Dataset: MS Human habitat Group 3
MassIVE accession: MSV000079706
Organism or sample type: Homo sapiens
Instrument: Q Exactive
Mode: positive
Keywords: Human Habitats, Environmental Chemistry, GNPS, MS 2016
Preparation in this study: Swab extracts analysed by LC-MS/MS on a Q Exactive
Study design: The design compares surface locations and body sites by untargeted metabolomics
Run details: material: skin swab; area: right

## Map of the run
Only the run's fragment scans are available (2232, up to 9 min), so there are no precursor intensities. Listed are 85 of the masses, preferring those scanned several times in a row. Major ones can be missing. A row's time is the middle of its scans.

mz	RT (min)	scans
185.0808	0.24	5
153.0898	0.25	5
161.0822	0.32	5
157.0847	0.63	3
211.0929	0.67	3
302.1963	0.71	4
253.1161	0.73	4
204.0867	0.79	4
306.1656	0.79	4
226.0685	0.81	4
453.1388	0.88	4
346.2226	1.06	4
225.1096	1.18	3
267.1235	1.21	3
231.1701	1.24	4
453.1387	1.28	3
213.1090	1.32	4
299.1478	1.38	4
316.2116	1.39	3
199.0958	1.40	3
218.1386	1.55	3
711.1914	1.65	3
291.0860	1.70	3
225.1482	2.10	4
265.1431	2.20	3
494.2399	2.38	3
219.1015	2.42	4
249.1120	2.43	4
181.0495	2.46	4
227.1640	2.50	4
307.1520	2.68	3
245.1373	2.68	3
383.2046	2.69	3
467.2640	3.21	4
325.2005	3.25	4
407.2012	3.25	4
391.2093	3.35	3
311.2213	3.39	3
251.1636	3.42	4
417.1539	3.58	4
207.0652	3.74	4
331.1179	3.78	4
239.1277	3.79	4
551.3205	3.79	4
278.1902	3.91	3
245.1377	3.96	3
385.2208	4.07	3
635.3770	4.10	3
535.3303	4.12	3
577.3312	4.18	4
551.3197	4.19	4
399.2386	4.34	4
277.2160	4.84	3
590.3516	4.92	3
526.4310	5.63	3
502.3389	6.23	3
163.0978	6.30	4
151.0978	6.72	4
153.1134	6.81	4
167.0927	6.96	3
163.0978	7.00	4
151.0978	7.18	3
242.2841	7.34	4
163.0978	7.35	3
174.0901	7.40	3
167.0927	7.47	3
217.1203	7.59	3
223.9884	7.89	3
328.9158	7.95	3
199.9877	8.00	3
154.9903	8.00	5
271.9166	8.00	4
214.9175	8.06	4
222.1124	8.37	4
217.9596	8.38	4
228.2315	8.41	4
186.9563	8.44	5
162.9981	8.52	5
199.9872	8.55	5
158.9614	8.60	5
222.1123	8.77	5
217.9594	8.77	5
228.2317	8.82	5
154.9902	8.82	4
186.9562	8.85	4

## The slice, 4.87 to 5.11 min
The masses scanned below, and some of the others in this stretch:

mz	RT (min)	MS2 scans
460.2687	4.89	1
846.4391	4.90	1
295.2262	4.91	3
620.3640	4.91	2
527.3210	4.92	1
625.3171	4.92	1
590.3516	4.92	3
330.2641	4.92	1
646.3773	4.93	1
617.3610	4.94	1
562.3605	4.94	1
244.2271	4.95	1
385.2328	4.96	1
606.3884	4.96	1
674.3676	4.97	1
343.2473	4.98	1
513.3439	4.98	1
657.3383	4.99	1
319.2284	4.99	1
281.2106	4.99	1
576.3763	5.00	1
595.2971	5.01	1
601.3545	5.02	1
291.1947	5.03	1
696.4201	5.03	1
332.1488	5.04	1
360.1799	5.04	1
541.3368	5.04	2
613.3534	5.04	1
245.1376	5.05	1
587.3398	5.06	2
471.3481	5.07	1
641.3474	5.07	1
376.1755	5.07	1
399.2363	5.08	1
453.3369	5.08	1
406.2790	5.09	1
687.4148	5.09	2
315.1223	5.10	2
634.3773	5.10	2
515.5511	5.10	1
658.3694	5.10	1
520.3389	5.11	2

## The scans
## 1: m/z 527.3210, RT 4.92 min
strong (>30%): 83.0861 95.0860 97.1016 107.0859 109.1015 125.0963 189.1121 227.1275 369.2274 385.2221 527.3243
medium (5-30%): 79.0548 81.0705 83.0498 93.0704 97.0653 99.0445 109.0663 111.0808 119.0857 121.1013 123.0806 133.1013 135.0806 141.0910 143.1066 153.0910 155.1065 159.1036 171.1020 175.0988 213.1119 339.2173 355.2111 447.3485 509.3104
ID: Level 4: C28H47O9+.
Fragment ions: 79.0548 C6H7+; 81.0705 C6H9+; 83.0498 C5H7O+; 83.0861 C6H11+; 93.0704 C7H9+; 95.0860 C7H11+; 97.0653 C6H9O+; 97.1016 C7H13+; 99.0445 C5H7O2+; 107.0859 C8H11+; 109.1015 C8H13+; 111.0808 C7H11O+; 119.0857 C9H11+; 133.1013 C10H13+; 141.0910 C8H13O2+; 143.1066 C8H15O2+; 153.0910 C9H13O2+; 155.1065 C9H15O2+; 171.1020 C9H15O3+; 189.1121 C9H17O4+; 213.1119 C11H17O4+; 227.1275 C12H19O4+; 339.2173 C19H31O5+; 355.2111 C19H31O6+; 369.2274 C20H33O6+; 385.2221 C20H33O7+; 509.3104 C28H45O8+; 527.3243 C28H47O9+ precursor

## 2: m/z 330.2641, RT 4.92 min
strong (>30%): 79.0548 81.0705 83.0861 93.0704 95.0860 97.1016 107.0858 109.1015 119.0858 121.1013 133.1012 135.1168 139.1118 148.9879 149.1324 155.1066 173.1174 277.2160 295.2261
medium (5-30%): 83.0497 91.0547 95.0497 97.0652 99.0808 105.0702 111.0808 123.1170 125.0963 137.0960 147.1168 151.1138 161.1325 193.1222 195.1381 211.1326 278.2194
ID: Likely formula C18H32O4 ([M+NH4]+, ion C18H36NO4+). (p = 0.96).
Fragment ions: 79.0548 C6H7+; 81.0705 C6H9+; 83.0497 C5H7O+; 83.0861 C6H11+; 91.0547 C7H7+; 93.0704 C7H9+; 95.0497 C6H7O+; 95.0860 C7H11+; 97.0652 C6H9O+; 97.1016 C7H13+; 99.0808 C6H11O+; 105.0702 C8H9+; 107.0858 C8H11+; 109.1015 C8H13+; 111.0808 C7H11O+; 119.0858 C9H11+; 123.1170 C9H15+; 133.1012 C10H13+; 135.1168 C10H15+; 137.0960 C9H13O+; 139.1118 C9H15O+; 147.1168 C11H15+; 149.1324 C11H17+; 155.1066 C9H15O2+; 161.1325 C12H17+; 173.1174 C9H17O3+; 277.2160 C18H29O2+; 295.2261 C18H31O3+

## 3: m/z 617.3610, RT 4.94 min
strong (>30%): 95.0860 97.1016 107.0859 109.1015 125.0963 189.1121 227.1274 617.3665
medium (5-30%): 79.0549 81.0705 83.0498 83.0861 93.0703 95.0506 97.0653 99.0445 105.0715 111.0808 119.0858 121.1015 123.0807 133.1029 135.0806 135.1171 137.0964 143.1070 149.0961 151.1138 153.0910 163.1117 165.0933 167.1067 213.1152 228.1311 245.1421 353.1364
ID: Small ions: 163.1117 C11H15O+, 149.0961 C10H13O+, 143.1070 C8H15O2+, 137.0964 C9H13O+, 135.1171 C10H15+, 119.0858 C9H11+, 111.0808 C7H11O+, 109.1015 C8H13+, 107.0859 C8H11+, 99.0445 C5H7O2+, 97.1016 C7H13+, 97.0653 C6H9O+, 95.0860 C7H11+, 93.0703 C7H9+, 83.0861 C6H11+, 83.0498 C5H7O+, 81.0705 C6H9+, 79.0549 C6H7+.

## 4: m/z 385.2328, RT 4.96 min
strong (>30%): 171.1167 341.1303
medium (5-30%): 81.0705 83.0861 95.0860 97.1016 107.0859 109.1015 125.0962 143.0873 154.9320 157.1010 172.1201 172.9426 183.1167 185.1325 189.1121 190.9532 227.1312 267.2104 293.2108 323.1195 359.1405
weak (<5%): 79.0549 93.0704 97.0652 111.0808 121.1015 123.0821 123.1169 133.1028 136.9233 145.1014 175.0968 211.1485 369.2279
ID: Small ions: 171.1167 C13H15+, 157.1010 C12H13+, 109.1015 C8H13+, 107.0859 C8H11+, 97.1016 C7H13+, 95.0860 C7H11+, 83.0861 C6H11+, 81.0705 C6H9+.

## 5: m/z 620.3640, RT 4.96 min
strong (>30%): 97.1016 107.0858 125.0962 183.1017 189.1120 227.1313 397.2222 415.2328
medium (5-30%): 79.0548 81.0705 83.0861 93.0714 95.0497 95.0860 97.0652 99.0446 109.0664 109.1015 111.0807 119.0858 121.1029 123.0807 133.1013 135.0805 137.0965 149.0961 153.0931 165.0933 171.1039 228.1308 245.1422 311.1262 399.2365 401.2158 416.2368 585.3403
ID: Ion formula probably C30H54NO12+. (p = 0.88).
Fragment ions: 79.0548 C6H7+; 81.0705 C6H9+; 83.0861 C6H11+; 95.0497 C6H7O+; 95.0860 C7H11+; 97.0652 C6H9O+; 97.1016 C7H13+; 99.0446 C5H7O2+; 107.0858 C8H11+; 109.1015 C8H13+; 111.0807 C7H11O+; 119.0858 C9H11+; 133.1013 C10H13+; 137.0965 C9H13O+; 149.0961 C10H13O+; 171.1039 C12H13N+•; 183.1017 C10H15O3+; 189.1120 C9H17O4+; 227.1313 C15H17NO+•; 245.1422 C15H19NO2+•; 397.2222 C21H33O7+; 399.2365 C21H35O7+; 401.2158 C20H33O8+; 415.2328 C21H35O8+

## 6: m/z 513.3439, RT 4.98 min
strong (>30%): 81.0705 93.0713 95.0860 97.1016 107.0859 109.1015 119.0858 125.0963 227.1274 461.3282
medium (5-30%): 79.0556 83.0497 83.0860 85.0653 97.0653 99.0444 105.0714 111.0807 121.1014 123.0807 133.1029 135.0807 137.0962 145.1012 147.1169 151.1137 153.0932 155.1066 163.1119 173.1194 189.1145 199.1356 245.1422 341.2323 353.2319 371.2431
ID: Small ions: 163.1119 C11H15O+, 155.1066 C9H15O2+, 147.1169 C11H15+, 145.1012 C11H13+, 137.0962 C9H13O+, 119.0858 C9H11+, 111.0807 C7H11O+, 109.1015 C8H13+, 107.0859 C8H11+, 99.0444 C5H7O2+, 97.1016 C7H13+, 97.0653 C6H9O+, 95.0860 C7H11+, 85.0653 C5H9O+, 83.0860 C6H11+, 83.0497 C5H7O+, 81.0705 C6H9+. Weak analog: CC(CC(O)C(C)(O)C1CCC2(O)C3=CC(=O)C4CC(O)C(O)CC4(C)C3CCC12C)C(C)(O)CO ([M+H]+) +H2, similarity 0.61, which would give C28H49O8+.

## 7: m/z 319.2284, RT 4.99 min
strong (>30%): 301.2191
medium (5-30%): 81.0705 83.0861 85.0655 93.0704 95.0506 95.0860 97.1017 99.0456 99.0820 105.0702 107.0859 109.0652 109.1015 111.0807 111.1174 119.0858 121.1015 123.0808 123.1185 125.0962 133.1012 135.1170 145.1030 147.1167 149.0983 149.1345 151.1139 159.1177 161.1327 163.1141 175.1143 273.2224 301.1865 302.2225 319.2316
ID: Mass differences fit H2O to 301.2191. Small ions: 161.1327 C12H17+, 159.1177 C12H15+, 147.1167 C11H15+, 135.1170 C10H15+, 133.1012 C10H13+, 119.0858 C9H11+, 111.1174 C8H15+, 111.0807 C7H11O+, 109.1015 C8H13+, 109.0652 C7H9O+, 107.0859 C8H11+, 105.0702 C8H9+, 97.1017 C7H13+, 95.0860 C7H11+, 93.0704 C7H9+, 85.0655 C5H9O+, 83.0861 C6H11+, 81.0705 C6H9+.

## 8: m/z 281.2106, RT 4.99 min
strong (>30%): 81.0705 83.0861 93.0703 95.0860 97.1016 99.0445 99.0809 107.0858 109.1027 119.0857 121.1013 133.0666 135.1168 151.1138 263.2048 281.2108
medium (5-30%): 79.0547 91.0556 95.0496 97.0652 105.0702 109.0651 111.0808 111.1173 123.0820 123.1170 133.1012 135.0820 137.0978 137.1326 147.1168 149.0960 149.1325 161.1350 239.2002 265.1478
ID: Ion formula C17H29O3+; adduct and structure open. (p = 1.00).
Fragment ions: 79.0547 C6H7+; 81.0705 C6H9+; 83.0861 C6H11+; 93.0703 C7H9+; 95.0496 C6H7O+; 95.0860 C7H11+; 97.0652 C6H9O+; 97.1016 C7H13+; 99.0445 C5H7O2+; 99.0809 C6H11O+; 105.0702 C8H9+; 107.0858 C8H11+; 109.0651 C7H9O+; 111.0808 C7H11O+; 111.1173 C8H15+; 119.0857 C9H11+; 123.1170 C9H15+; 133.1012 C10H13+; 135.1168 C10H15+; 137.1326 C10H17+; 147.1168 C11H15+; 149.0960 C10H13O+; 149.1325 C11H17+; 239.2002 C15H27O2+; 281.2108 C17H29O3+ precursor

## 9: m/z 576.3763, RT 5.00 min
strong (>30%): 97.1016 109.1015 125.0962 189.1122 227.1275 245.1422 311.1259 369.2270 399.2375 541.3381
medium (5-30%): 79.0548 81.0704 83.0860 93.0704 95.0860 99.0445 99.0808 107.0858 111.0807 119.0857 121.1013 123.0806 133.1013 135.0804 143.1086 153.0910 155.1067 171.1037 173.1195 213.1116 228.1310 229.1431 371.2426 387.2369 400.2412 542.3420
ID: Ion formula C29H54NO10+; adduct and structure open. (p = 0.96).
Fragment ions: 79.0548 C6H7+; 81.0704 C6H9+; 83.0860 C6H11+; 93.0704 C7H9+; 95.0860 C7H11+; 97.1016 C7H13+; 99.0445 C5H7O2+; 99.0808 C6H11O+; 107.0858 C8H11+; 109.1015 C8H13+; 111.0807 C7H11O+; 119.0857 C9H11+; 133.1013 C10H13+; 153.0910 C9H13O2+; 155.1067 C9H15O2+; 171.1037 C12H13N+•; 173.1195 C12H15N+•; 189.1122 C9H17O4+; 213.1116 C11H17O4+; 227.1275 C12H19O4+; 229.1431 C12H21O4+; 245.1422 C15H19NO2+•; 369.2270 C20H33O6+; 371.2426 C20H35O6+; 387.2369 C20H35O7+; 399.2375 C21H35O7+; 541.3381 C29H49O9+

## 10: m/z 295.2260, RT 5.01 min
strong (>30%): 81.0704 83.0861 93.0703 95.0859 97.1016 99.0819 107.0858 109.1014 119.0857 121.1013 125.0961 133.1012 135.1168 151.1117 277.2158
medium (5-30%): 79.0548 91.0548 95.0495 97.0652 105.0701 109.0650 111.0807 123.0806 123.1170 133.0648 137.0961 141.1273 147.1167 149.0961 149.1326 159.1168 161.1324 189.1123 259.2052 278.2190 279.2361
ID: Elutes with scan 2, and together they fit one molecule, C18H32O4, as [M+NH4]+ there and [M+H-H2O]+ here. So this ion is probably C18H31O3+.
Fragment ions: 79.0548 C6H7+; 81.0704 C6H9+; 83.0861 C6H11+; 91.0548 C7H7+; 93.0703 C7H9+; 95.0495 C6H7O+; 95.0859 C7H11+; 97.0652 C6H9O+; 97.1016 C7H13+; 105.0701 C8H9+; 107.0858 C8H11+; 109.0650 C7H9O+; 109.1014 C8H13+; 111.0807 C7H11O+; 119.0857 C9H11+; 123.1170 C9H15+; 133.0648 C9H9O+; 133.1012 C10H13+; 135.1168 C10H15+; 137.0961 C9H13O+; 141.1273 C9H17O+; 147.1167 C11H15+; 149.0961 C10H13O+; 149.1326 C11H17+; 151.1117 C10H15O+; 159.1168 C12H15+; 161.1324 C12H17+; 259.2052 C18H27O+; 277.2158 C18H29O2+

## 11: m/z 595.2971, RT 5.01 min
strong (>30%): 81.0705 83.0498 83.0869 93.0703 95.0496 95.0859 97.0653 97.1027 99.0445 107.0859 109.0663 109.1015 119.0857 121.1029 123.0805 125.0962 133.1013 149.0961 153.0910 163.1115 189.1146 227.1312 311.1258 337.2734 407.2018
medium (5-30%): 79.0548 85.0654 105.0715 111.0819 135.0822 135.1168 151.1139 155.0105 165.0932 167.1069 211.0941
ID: Small ions: 149.0961 C10H13O+, 135.1168 C10H15+, 133.1013 C10H13+, 119.0857 C9H11+, 109.1015 C8H13+, 107.0859 C8H11+, 99.0445 C5H7O2+, 97.0653 C6H9O+, 95.0859 C7H11+, 95.0496 C6H7O+, 93.0703 C7H9+, 85.0654 C5H9O+, 83.0498 C5H7O+, 81.0705 C6H9+, 79.0548 C6H7+.

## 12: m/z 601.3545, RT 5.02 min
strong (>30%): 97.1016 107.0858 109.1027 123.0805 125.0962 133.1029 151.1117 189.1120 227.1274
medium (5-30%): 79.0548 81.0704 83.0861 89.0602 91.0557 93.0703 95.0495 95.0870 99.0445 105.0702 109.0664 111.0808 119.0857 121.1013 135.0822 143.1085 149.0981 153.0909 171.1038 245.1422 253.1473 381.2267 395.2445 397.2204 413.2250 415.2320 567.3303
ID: Small ions: 151.1117 C10H15O+, 119.0857 C9H11+, 111.0808 C7H11O+, 107.0858 C8H11+, 105.0702 C8H9+, 99.0445 C5H7O2+, 97.1016 C7H13+, 95.0495 C6H7O+, 93.0703 C7H9+, 89.0602 C4H9O2+, 83.0861 C6H11+, 81.0704 C6H9+, 79.0548 C6H7+.

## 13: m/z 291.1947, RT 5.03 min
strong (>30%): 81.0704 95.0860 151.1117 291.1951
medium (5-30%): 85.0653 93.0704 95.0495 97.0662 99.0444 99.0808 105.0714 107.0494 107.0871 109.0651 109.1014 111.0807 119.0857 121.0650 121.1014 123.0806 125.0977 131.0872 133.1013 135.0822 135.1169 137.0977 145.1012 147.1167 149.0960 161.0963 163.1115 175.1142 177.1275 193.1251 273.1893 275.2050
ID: Ion formula C18H27O3+; adduct and structure open. (p = 1.00).
Fragment ions: 81.0704 C6H9+; 85.0653 C5H9O+; 93.0704 C7H9+; 95.0495 C6H7O+; 95.0860 C7H11+; 99.0444 C5H7O2+; 99.0808 C6H11O+; 107.0494 C7H7O+; 109.0651 C7H9O+; 109.1014 C8H13+; 111.0807 C7H11O+; 119.0857 C9H11+; 121.0650 C8H9O+; 133.1013 C10H13+; 135.1169 C10H15+; 145.1012 C11H13+; 147.1167 C11H15+; 149.0960 C10H13O+; 151.1117 C10H15O+; 161.0963 C11H13O+; 163.1115 C11H15O+; 177.1275 C12H17O+; 291.1951 C18H27O3+ precursor

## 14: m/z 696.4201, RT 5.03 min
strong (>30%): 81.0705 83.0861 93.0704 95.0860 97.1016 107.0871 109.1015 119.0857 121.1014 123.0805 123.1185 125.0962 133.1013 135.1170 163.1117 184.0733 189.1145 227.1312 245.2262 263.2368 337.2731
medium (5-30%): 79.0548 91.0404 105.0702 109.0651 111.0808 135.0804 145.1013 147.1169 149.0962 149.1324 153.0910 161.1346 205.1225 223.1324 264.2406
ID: Small ions: 163.1117 C11H15O+, 149.1324 C11H17+, 149.0962 C10H13O+, 147.1169 C11H15+, 145.1013 C11H13+, 135.1170 C10H15+, 133.1013 C10H13+, 119.0857 C9H11+, 111.0808 C7H11O+, 109.1015 C8H13+, 109.0651 C7H9O+, 105.0702 C8H9+, 97.1016 C7H13+, 95.0860 C7H11+, 93.0704 C7H9+, 83.0861 C6H11+, 81.0705 C6H9+, 79.0548 C6H7+.

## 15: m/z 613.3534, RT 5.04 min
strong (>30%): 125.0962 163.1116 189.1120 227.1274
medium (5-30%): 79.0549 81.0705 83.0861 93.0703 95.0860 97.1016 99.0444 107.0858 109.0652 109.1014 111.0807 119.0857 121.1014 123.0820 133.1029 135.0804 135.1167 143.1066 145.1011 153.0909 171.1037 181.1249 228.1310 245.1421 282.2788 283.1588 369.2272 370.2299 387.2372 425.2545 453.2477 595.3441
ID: Mass differences fit H2O to 595.3441. Small ions: 145.1011 C11H13+, 143.1066 C8H15O2+, 135.1167 C10H15+, 119.0857 C9H11+, 111.0807 C7H11O+, 109.1014 C8H13+, 109.0652 C7H9O+, 107.0858 C8H11+, 99.0444 C5H7O2+, 97.1016 C7H13+, 95.0860 C7H11+, 93.0703 C7H9+, 83.0861 C6H11+, 81.0705 C6H9+, 79.0549 C6H7+.

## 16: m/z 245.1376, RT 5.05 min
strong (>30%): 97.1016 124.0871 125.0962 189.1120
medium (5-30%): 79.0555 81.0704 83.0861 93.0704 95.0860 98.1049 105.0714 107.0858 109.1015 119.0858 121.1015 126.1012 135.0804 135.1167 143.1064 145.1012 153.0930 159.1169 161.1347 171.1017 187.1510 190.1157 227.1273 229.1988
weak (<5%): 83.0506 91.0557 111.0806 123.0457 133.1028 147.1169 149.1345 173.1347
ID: Mass differences fit C6H10O5 to 83.0861. Small ions: 171.1017 C9H15O3+, 159.1169 C12H15+, 145.1012 C11H13+, 135.1167 C10H15+, 124.0871 C6H10N3+, 119.0858 C9H11+, 109.1015 C8H13+, 107.0858 C8H11+, 97.1016 C7H13+, 95.0860 C7H11+, 93.0704 C7H9+, 83.0861 C6H11+, 81.0704 C6H9+.

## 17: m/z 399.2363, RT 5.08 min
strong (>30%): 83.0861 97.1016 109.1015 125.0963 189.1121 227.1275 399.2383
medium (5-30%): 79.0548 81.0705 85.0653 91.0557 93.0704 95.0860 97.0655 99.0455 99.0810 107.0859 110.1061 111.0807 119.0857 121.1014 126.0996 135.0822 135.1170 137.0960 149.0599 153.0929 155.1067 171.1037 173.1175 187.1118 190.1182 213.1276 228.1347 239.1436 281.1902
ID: Ion formula C21H35O7+; adduct and structure open. May be an in-source fragment. (p = 0.94).
Fragment ions: 79.0548 C6H7+; 81.0705 C6H9+; 83.0861 C6H11+; 85.0653 C5H9O+; 93.0704 C7H9+; 95.0860 C7H11+; 97.0655 C6H9O+; 97.1016 C7H13+; 99.0810 C6H11O+; 107.0859 C8H11+; 109.1015 C8H13+; 111.0807 C7H11O+; 119.0857 C9H11+; 135.1170 C10H15+; 137.0960 C9H13O+; 149.0599 C9H9O2+; 155.1067 C9H15O2+; 173.1175 C9H17O3+; 187.1118 C13H15O+; 189.1121 C9H17O4+; 213.1276 C15H17O+; 227.1275 C12H19O4+; 281.1902 C20H25O+; 399.2383 C21H35O7+ precursor

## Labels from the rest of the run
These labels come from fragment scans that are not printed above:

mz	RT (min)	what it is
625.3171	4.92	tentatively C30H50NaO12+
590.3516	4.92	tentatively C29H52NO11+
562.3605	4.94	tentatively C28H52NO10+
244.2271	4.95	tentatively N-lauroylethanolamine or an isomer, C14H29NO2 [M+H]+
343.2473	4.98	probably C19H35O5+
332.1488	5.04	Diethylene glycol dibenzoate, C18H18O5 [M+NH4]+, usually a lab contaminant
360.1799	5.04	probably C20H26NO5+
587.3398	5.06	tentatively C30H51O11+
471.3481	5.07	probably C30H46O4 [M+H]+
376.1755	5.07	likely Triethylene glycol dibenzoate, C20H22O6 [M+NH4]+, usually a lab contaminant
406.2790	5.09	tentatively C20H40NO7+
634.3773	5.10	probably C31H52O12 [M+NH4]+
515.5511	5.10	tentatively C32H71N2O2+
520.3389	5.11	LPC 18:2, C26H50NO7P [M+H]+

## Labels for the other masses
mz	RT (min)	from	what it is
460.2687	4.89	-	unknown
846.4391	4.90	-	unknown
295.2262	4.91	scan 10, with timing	probably [M+H-H2O]+ of the molecule that gives 330.2641 (C18H32O4)
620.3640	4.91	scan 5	tentatively C30H54NO12+
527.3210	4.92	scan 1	C28H47O9+
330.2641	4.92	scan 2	probably C18H32O4 [M+NH4]+
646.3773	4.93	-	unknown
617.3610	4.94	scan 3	unknown
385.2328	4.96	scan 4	unknown
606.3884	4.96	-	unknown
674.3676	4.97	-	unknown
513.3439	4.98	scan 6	unknown
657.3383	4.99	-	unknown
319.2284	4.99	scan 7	unknown
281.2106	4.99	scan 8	C17H29O3+
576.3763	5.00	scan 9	C29H54NO10+
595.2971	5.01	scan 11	unknown
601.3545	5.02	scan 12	unknown
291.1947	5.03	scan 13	C18H27O3+
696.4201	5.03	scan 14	unknown
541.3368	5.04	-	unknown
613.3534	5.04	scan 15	unknown
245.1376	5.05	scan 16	unknown
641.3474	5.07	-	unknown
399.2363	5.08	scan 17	C21H35O7+
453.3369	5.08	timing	probably [M+H-H2O]+ of the molecule that gives 471.3481 (C30H46O4)
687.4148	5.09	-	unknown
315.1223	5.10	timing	probably [M+H]+ of the molecule that gives 332.1488 (Diethylene glycol dibenzoate), usually a lab contaminant
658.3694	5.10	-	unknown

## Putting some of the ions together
- At 4.92 min, 2 masses probably come from one molecule, C18H32O4: 330.2641 [M+NH4]+ and 295.2262 [M+H-H2O]+.
- At 5.04 min, 2 masses probably come from one molecule, Diethylene glycol dibenzoate (C18H18O5), usually a lab contaminant: 332.1488 [M+NH4]+ and 315.1223 [M+H]+.
- At 5.07 min, 2 masses probably come from one molecule, C30H46O4: 471.3481 [M+H]+ and 453.3369 [M+H-H2O]+.